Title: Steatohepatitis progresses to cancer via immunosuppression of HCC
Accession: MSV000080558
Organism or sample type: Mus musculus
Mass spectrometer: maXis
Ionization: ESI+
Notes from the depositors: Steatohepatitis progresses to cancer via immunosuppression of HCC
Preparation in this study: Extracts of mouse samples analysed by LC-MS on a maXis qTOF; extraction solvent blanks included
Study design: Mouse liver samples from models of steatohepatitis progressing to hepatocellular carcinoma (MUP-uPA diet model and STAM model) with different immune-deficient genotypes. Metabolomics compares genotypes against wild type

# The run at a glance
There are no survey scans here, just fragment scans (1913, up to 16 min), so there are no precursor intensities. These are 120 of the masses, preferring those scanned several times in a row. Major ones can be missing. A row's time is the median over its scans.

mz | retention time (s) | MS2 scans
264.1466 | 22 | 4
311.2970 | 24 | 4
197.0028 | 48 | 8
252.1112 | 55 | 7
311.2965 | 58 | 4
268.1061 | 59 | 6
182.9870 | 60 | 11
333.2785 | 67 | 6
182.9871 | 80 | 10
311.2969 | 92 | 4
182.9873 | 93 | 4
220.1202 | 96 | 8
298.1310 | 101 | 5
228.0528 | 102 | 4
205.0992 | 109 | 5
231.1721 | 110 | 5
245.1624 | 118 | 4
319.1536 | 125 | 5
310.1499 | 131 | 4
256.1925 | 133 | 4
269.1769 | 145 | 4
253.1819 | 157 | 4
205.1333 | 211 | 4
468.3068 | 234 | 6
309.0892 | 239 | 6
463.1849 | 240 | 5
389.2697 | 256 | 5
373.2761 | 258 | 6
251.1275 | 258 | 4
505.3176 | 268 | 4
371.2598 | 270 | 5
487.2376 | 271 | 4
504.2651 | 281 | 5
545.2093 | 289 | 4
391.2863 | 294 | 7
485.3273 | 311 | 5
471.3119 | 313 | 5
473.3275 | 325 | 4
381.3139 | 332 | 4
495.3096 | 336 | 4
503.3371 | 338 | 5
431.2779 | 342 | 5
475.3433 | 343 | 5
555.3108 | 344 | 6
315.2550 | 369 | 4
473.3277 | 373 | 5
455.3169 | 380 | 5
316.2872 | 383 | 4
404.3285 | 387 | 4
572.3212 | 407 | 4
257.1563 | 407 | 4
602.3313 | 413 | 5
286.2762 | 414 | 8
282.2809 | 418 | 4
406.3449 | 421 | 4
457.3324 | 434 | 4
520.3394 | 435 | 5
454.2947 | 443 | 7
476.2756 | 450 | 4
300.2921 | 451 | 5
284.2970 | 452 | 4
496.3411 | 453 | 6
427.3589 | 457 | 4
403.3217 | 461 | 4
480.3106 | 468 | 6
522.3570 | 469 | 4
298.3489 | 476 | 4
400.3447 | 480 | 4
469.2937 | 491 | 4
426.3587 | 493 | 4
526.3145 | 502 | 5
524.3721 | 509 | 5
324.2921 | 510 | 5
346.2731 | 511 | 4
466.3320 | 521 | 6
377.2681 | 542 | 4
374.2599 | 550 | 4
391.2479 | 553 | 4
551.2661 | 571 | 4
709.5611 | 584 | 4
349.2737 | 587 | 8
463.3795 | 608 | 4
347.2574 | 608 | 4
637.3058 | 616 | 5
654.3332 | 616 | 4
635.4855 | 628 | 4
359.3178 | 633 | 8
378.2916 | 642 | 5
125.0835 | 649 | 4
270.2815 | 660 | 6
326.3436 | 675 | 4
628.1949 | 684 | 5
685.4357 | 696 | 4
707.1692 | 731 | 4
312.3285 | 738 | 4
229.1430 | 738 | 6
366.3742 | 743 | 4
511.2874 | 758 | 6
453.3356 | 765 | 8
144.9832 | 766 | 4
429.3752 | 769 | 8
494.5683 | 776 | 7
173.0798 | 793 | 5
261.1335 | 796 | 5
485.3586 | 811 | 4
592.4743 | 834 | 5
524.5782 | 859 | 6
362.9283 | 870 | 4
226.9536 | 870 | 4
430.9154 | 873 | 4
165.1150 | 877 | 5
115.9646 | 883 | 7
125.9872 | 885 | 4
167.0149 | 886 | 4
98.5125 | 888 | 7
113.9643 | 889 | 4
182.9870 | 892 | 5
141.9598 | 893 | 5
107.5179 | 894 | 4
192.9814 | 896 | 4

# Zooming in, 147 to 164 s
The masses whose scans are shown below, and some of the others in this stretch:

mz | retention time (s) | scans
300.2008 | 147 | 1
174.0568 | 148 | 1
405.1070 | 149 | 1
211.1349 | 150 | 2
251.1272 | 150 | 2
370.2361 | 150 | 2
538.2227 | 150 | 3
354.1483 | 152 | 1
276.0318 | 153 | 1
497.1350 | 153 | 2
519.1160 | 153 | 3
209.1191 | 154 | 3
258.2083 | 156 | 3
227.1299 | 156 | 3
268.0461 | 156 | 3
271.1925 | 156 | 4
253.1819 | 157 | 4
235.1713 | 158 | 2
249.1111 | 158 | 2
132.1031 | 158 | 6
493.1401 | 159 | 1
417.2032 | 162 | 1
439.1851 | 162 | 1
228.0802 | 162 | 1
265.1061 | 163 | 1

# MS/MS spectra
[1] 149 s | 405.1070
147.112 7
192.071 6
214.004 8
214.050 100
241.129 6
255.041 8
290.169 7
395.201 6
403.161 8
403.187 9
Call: [2M+Na]+ of C10H9NO3, probably (2-oxo-2,3-dihydro-1H-indol-3-yl)acetic acid, O=C(O)CC1C(O)=Nc2ccccc21. Estimated probability 0.73. Likely class: Indoles and derivatives. Another ion of the same compound would help confirm this.
Assigned peaks: 214.050 C12H8NO3+

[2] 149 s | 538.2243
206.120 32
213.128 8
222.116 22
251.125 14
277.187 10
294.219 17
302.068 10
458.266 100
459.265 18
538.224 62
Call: C25H36N3O8S+; most likely C25H35N3O8S as [M+H]+. No structure assigned. Estimated probability 0.80.
Assigned peaks: 213.128 C15H17O+; 222.116 C9H20NO3S+; 458.266 C25H36N3O5+ loss of SO3; 538.224 C25H36N3O8S+ precursor

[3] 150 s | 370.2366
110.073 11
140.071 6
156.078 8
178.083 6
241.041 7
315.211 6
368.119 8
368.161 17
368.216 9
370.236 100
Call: Tentative composition C18H32N3O5+. A better scan would help confirm this.

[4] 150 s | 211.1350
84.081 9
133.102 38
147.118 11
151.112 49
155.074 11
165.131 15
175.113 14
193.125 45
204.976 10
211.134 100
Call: Precursor loses H2O to 193.125, 2 H2O to 175.113, CH2O2 to 165.131, C2H4O2 to 151.112. Formula: undetermined. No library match.

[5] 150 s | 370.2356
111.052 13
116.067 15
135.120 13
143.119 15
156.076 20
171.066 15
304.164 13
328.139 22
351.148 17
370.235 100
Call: Tentative composition C18H32N3O5+. A better scan would help confirm this.

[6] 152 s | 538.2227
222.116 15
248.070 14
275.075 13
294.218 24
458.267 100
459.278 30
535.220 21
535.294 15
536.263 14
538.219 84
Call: C25H36N3O8S+; most likely C25H35N3O8S as [M+H]+. No structure assigned. A better scan would help confirm this. Estimated probability 0.80.
Assigned peaks: 222.116 C9H20NO3S+; 458.267 C25H36N3O5+ loss of SO3; 538.219 C25H36N3O8S+ precursor

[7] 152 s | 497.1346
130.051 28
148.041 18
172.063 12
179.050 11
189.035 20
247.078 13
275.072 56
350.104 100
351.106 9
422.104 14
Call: C20H25N4O9S+; most likely C20H24N4O9S as [M+H]+. No structure assigned. Estimated probability 0.81.
Assigned peaks: 130.051 C5H8NO3+; 422.104 C18H20N3O7S+ loss of C2H5NO2

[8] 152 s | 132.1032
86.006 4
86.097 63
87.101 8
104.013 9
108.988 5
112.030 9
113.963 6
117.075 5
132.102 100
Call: C6H14NO2+; most likely C6H13NO2 as [M+H]+. No structure assigned. A better scan would help confirm this. Estimated probability 0.89.
Possible structures for C6H13NO2 [M+H]+ (probability): Isoleucine, CCC(C)C(N)C(=O)O (0.31); Leucine, CC(C)CC(N)C(=O)O (0.05); none of these (0.64)
Assigned peaks: 86.097 C5H12N+ loss of CH2O2; 132.102 C6H14NO2+ precursor

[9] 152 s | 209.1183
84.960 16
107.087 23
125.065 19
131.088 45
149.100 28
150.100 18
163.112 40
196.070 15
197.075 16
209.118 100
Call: Tentative composition C12H17O3+. Some main peaks are unassigned, so the spectrum may be mixed.

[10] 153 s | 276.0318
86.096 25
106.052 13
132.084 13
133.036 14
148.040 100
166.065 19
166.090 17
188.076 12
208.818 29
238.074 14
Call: Formula: undetermined. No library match.

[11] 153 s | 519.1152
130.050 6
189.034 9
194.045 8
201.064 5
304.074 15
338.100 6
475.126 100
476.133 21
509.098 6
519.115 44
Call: Appears at about the same time as scan 7, and the two masses fit one molecule, C20H24N4O9S, as [M+H]+ there and [M+Na]+ here. That would make the ion C20H24N4NaO9S+.
Assigned peaks: 130.050 C5H8NO3+; 194.045 C9H8NO4+; 475.126 C19H24N4NaO7S+ loss of CO2; 519.115 C20H24N4NaO9S+ precursor

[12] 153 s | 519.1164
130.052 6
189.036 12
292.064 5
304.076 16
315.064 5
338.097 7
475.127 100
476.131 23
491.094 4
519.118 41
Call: Comes out with scan 7, and the two masses fit one molecule, C20H24N4O9S, as [M+H]+ there and [M+Na]+ here. So this ion is probably C20H24N4NaO9S+.
Assigned peaks: 475.127 C19H24N4NaO7S+ loss of CO2; 519.118 C20H24N4NaO9S+ precursor

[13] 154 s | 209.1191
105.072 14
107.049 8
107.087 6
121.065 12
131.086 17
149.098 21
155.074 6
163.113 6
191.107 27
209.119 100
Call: Tentative composition C12H17O3+. Estimated probability 0.63.
Assigned peaks: 107.049 C7H7O+; 107.087 C8H11+; 121.065 C8H9O+ loss of C4H8O2; 131.086 C10H11+ loss of C2H6O3; 163.113 C11H15O+ loss of CH2O2; 191.107 C12H15O2+ loss of H2O; 209.119 C12H17O3+ precursor

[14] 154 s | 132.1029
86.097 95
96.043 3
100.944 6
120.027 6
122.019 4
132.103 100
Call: Precursor loses CH2O2 to 86.097. Fragments with one fitting formula: 86.097 C5H12N+. Commonly read as 86.097 (leucine or isoleucine immonium), though other structures fit. Ranked ion formulas (unconfirmed): C6H14NO2+, score 0.20. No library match.

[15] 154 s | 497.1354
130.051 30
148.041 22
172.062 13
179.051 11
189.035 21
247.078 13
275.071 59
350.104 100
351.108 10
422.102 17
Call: C20H25N4O9S+; most likely C20H24N4O9S as [M+H]+. No structure assigned. Estimated probability 0.81. Likely class: Carboxylic acids and derivatives.
Assigned peaks: 130.051 C5H8NO3+; 172.062 C7H10NO4+; 179.051 C10H11OS+; 422.102 C18H20N3O7S+ loss of C2H5NO2

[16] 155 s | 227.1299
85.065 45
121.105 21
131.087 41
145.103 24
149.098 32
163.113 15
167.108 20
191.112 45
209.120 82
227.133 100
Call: Precursor loses H2O to 209.120, C2H4O2 to 167.108, CH2O2 + H2O to 163.113. Formula: undetermined. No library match.

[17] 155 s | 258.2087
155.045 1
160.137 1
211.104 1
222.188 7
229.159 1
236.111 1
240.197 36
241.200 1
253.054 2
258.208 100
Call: C14H28NO3+; most likely C14H27NO3 as [M+H]+. No structure assigned. A better scan would help confirm this. Estimated probability 0.78.
Assigned peaks: 240.197 C14H26NO2+ loss of H2O; 258.208 C14H28NO3+ precursor

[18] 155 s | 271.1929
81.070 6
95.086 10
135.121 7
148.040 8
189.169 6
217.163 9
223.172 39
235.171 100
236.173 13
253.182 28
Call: Tentative composition C15H27O4+. A better scan would help confirm this. Estimated probability 0.86.
Assigned peaks: 81.070 C6H9+; 95.086 C7H11+; 235.171 C15H23O2+ loss of 2 H2O; 253.182 C15H25O3+ loss of H2O

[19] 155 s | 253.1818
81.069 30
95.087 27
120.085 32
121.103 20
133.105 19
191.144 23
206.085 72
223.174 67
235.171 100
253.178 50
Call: Tentative composition C15H25O3+.

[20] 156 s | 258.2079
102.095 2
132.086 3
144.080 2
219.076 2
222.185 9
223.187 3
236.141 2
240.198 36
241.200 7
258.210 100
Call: Precursor loses H2O to 240.198, 2 H2O to 222.185. Formula: undetermined. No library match.

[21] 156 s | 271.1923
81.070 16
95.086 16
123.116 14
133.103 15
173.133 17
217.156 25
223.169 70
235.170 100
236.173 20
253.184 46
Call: C15H27O4+; most likely C15H26O4 as [M+H]+. No structure assigned. A better scan would help confirm this. Estimated probability 0.71.
Assigned peaks: 81.070 C6H9+; 95.086 C7H11+; 123.116 C9H15+; 173.133 C13H17+; 223.169 C14H23O2+ loss of CH4O2; 235.170 C15H23O2+ loss of 2 H2O

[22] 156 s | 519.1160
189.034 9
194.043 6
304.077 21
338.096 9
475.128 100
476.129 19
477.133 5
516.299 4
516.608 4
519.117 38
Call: Comes out with scan 7, and together they fit one molecule, C20H24N4O9S, as [M+H]+ there and [M+Na]+ here. The ion is then C20H24N4NaO9S+.
Assigned peaks: 475.128 C19H24N4NaO7S+ loss of CO2; 519.117 C20H24N4NaO9S+ precursor

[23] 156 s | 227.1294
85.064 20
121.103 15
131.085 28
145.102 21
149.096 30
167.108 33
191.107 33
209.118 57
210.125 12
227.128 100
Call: Tentatively 12-hydroxyjasmonic acid, O=C(O)CC1CCC(=O)C1CC=CCCO or a related isomer (C12H18O4, [M+H]+). Estimated probability 0.66.
Possible structures for C12H18O4 [M+H]+ (probability): 12-hydroxyjasmonic acid, O=C(O)CC1CCC(=O)C1CC=CCCO (0.43); 4'-hydroxyjasmonic acid, CC(O)C=CCC1C(=O)CCC1CC(=O)O (0.03); none of these (0.54)
Assigned peaks: 85.064 C5H9O+; 121.103 C9H13+; 131.085 C10H11+; 145.102 C11H13+; 149.096 C10H13O+ loss of C2H6O3; 167.108 C10H15O2+ loss of C2H4O2; 191.107 C12H15O2+ loss of 2 H2O; 209.118 C12H17O3+ loss of H2O; 227.128 C12H19O4+ precursor

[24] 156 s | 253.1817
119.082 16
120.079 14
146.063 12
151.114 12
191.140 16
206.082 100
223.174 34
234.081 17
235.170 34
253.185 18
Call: Comes out with scan 21, and the two masses fit one molecule, C15H26O4, as [M+H]+ there and [M+H-H2O]+ here. Going by this scan only: Precursor loses H2O to 235.170. Formula: undetermined. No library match.

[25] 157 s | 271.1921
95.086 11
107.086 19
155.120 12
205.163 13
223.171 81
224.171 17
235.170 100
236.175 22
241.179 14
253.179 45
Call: C15H27O4+; most likely C15H26O4 as [M+H]+. No structure assigned. Estimated probability 0.78.
Assigned peaks: 95.086 C7H11+; 107.086 C8H11+; 223.171 C14H23O2+ loss of CH4O2; 235.170 C15H23O2+ loss of 2 H2O; 241.179 C14H25O3+ loss of CH2O; 253.179 C15H25O3+ loss of H2O

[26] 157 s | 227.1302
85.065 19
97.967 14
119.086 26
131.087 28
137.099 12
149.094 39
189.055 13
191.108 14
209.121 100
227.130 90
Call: Composition C12H19O4+; not identified further. A better scan would help confirm this.

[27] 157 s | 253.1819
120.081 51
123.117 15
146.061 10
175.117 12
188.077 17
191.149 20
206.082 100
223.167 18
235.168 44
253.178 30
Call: Elutes with scan 21, and together they fit one molecule, C15H26O4, as [M+H]+ there and [M+H-H2O]+ here. Without that clue: Formula: undetermined. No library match.

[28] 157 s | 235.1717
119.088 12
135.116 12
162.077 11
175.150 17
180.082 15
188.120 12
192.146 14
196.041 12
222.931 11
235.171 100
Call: Tentative composition C15H23O2+. A better scan would help confirm this.

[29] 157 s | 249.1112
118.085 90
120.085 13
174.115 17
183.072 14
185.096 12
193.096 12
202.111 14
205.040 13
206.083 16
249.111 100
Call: Appears at about the same time as scan 23, and together they fit one molecule, C12H18O4, as [M+H]+ there and [M+Na]+ here. So this ion is probably C12H18NaO4+.

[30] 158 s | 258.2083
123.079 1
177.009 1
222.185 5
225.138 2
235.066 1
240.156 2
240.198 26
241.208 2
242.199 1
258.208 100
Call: C14H28NO3+; most likely C14H27NO3 as [M+H]+. No structure assigned. A better scan would help confirm this. Estimated probability 0.74.
Assigned peaks: 123.079 C8H11O+; 222.185 C14H24NO+ loss of 2 H2O; 240.198 C14H26NO2+ loss of H2O; 258.208 C14H28NO3+ precursor

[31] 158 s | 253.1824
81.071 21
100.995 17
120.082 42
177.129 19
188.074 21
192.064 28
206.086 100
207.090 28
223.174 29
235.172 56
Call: Elutes with scan 21, and the two masses fit one molecule, C15H26O4, as [M+H]+ there and [M+H-H2O]+ here. Without that clue: Precursor loses H2O to 235.172. Fragments with one fitting formula: 81.071 C6H9+. Formula: undetermined. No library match.

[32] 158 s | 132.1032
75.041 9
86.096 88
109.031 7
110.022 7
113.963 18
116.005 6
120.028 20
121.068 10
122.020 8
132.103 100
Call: Tentatively Leucine, CC(C)CC(N)C(=O)O or a related isomer (C6H13NO2, [M+H]+). Estimated probability 0.52. Likely class: Carboxylic acids and derivatives. A better scan would help confirm this.
Assigned peaks: 86.096 C5H12N+ loss of CH2O2; 132.103 C6H14NO2+ precursor

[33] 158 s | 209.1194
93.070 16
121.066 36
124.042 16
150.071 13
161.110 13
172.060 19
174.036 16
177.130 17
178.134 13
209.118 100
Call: Composition C12H17O3+; not identified further. A better scan would help confirm this.

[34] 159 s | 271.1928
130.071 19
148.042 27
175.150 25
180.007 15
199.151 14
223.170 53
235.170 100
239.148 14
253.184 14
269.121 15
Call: Tentative composition C15H27O4+. A better scan would help confirm this.

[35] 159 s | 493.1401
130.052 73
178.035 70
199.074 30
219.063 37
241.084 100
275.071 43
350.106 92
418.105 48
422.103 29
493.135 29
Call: Tentative composition C19H30N2O9PS+. This spectrum alone may not be enough to confirm it. Estimated probability 0.58.
Possible structures for C19H29N2O9PS [M+H]+ (probability): CC(C)(COP(=O)(O)O)C(O)C(=O)NCCC(=O)NCCSC(=O)Cc1ccc(O)cc1 (in silico) (0.11); none of these (0.89)
Assigned peaks: 178.035 C5H8NO6+; 418.105 C17H25NO7PS+ loss of C2H5NO2; 422.103 C16H25NO8PS+ loss of C3H5NO; 493.135 C19H30N2O9PS+ precursor

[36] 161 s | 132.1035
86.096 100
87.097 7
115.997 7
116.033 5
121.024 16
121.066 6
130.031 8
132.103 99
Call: Formula: undetermined. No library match.

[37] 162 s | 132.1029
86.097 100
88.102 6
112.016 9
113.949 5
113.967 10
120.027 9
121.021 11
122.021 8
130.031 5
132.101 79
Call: C6H14NO2+; most likely C6H13NO2 as [M+H]+. No structure assigned. A better scan would help confirm this. Estimated probability 0.91.
Possible structures for C6H13NO2 [M+H]+ (probability): Isoleucine, CCC(C)C(N)C(=O)O (0.17); Leucine, CC(C)CC(N)C(=O)O (0.04); none of these (0.79)
Assigned peaks: 86.097 C5H12N+ loss of CH2O2; 132.101 C6H14NO2+ precursor

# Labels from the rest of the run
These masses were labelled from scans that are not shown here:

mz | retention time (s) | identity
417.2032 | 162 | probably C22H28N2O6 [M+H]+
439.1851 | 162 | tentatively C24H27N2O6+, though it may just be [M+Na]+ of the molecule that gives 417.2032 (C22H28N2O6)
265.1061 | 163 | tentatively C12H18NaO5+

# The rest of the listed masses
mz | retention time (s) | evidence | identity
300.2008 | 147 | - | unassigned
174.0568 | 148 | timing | probably [M+H-H2O]+ of the molecule that gives 405.1070 (likely (2-oxo-2,3-dihydro-1H-indol-3-yl)acetic acid)
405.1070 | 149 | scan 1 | likely (2-oxo-2,3-dihydro-1H-indol-3-yl)acetic acid, C10H9NO3 [2M+Na]+
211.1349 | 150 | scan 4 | unassigned
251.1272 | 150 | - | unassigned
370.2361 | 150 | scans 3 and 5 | tentatively C18H32N3O5+
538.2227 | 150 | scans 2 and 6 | probably C25H35N3O8S [M+H]+
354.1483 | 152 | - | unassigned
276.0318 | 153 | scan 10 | unassigned
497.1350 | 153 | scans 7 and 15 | probably C20H24N4O9S [M+H]+
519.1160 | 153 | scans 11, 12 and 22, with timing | probably [M+Na]+ of the molecule that gives 497.1350 (C20H24N4O9S)
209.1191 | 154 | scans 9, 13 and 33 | tentatively C12H17O3+ (the spectrum may be mixed)
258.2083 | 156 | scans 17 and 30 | probably C14H27NO3 [M+H]+
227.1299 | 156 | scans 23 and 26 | tentatively 12-hydroxyjasmonic acid or an isomer, C12H18O4 [M+H]+
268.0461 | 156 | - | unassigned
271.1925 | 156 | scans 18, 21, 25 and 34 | probably C15H26O4 [M+H]+
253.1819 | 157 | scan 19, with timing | probably [M+H-H2O]+ of the molecule that gives 271.1925 (C15H26O4)
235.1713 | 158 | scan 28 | tentatively C15H23O2+
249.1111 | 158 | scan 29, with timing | probably [M+Na]+ of the molecule that gives 227.1299 (tentatively 12-hydroxyjasmonic acid or an isomer)
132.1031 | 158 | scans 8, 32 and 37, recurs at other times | tentatively Leucine or an isomer, C6H13NO2 [M+H]+ (perhaps background, or a peak's tail)
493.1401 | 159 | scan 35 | tentatively C19H30N2O9PS+
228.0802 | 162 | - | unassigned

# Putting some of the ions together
- At 149 s, 2 masses probably come from one molecule, likely (2-oxo-2,3-dihydro-1H-indol-3-yl)acetic acid (C10H9NO3): 405.1070 [2M+Na]+ and 174.0568 [M+H-H2O]+.
- At 153 s, 2 masses probably come from one molecule, C20H24N4O9S: 497.1350 [M+H]+ and 519.1160 [M+Na]+.
- At 156 s, 2 masses probably come from one molecule, tentatively 12-hydroxyjasmonic acid or an isomer (C12H18O4): 227.1299 [M+H]+ and 249.1111 [M+Na]+.
- At 156 s, 2 masses probably come from one molecule, C15H26O4: 271.1925 [M+H]+ and 253.1819 [M+H-H2O]+.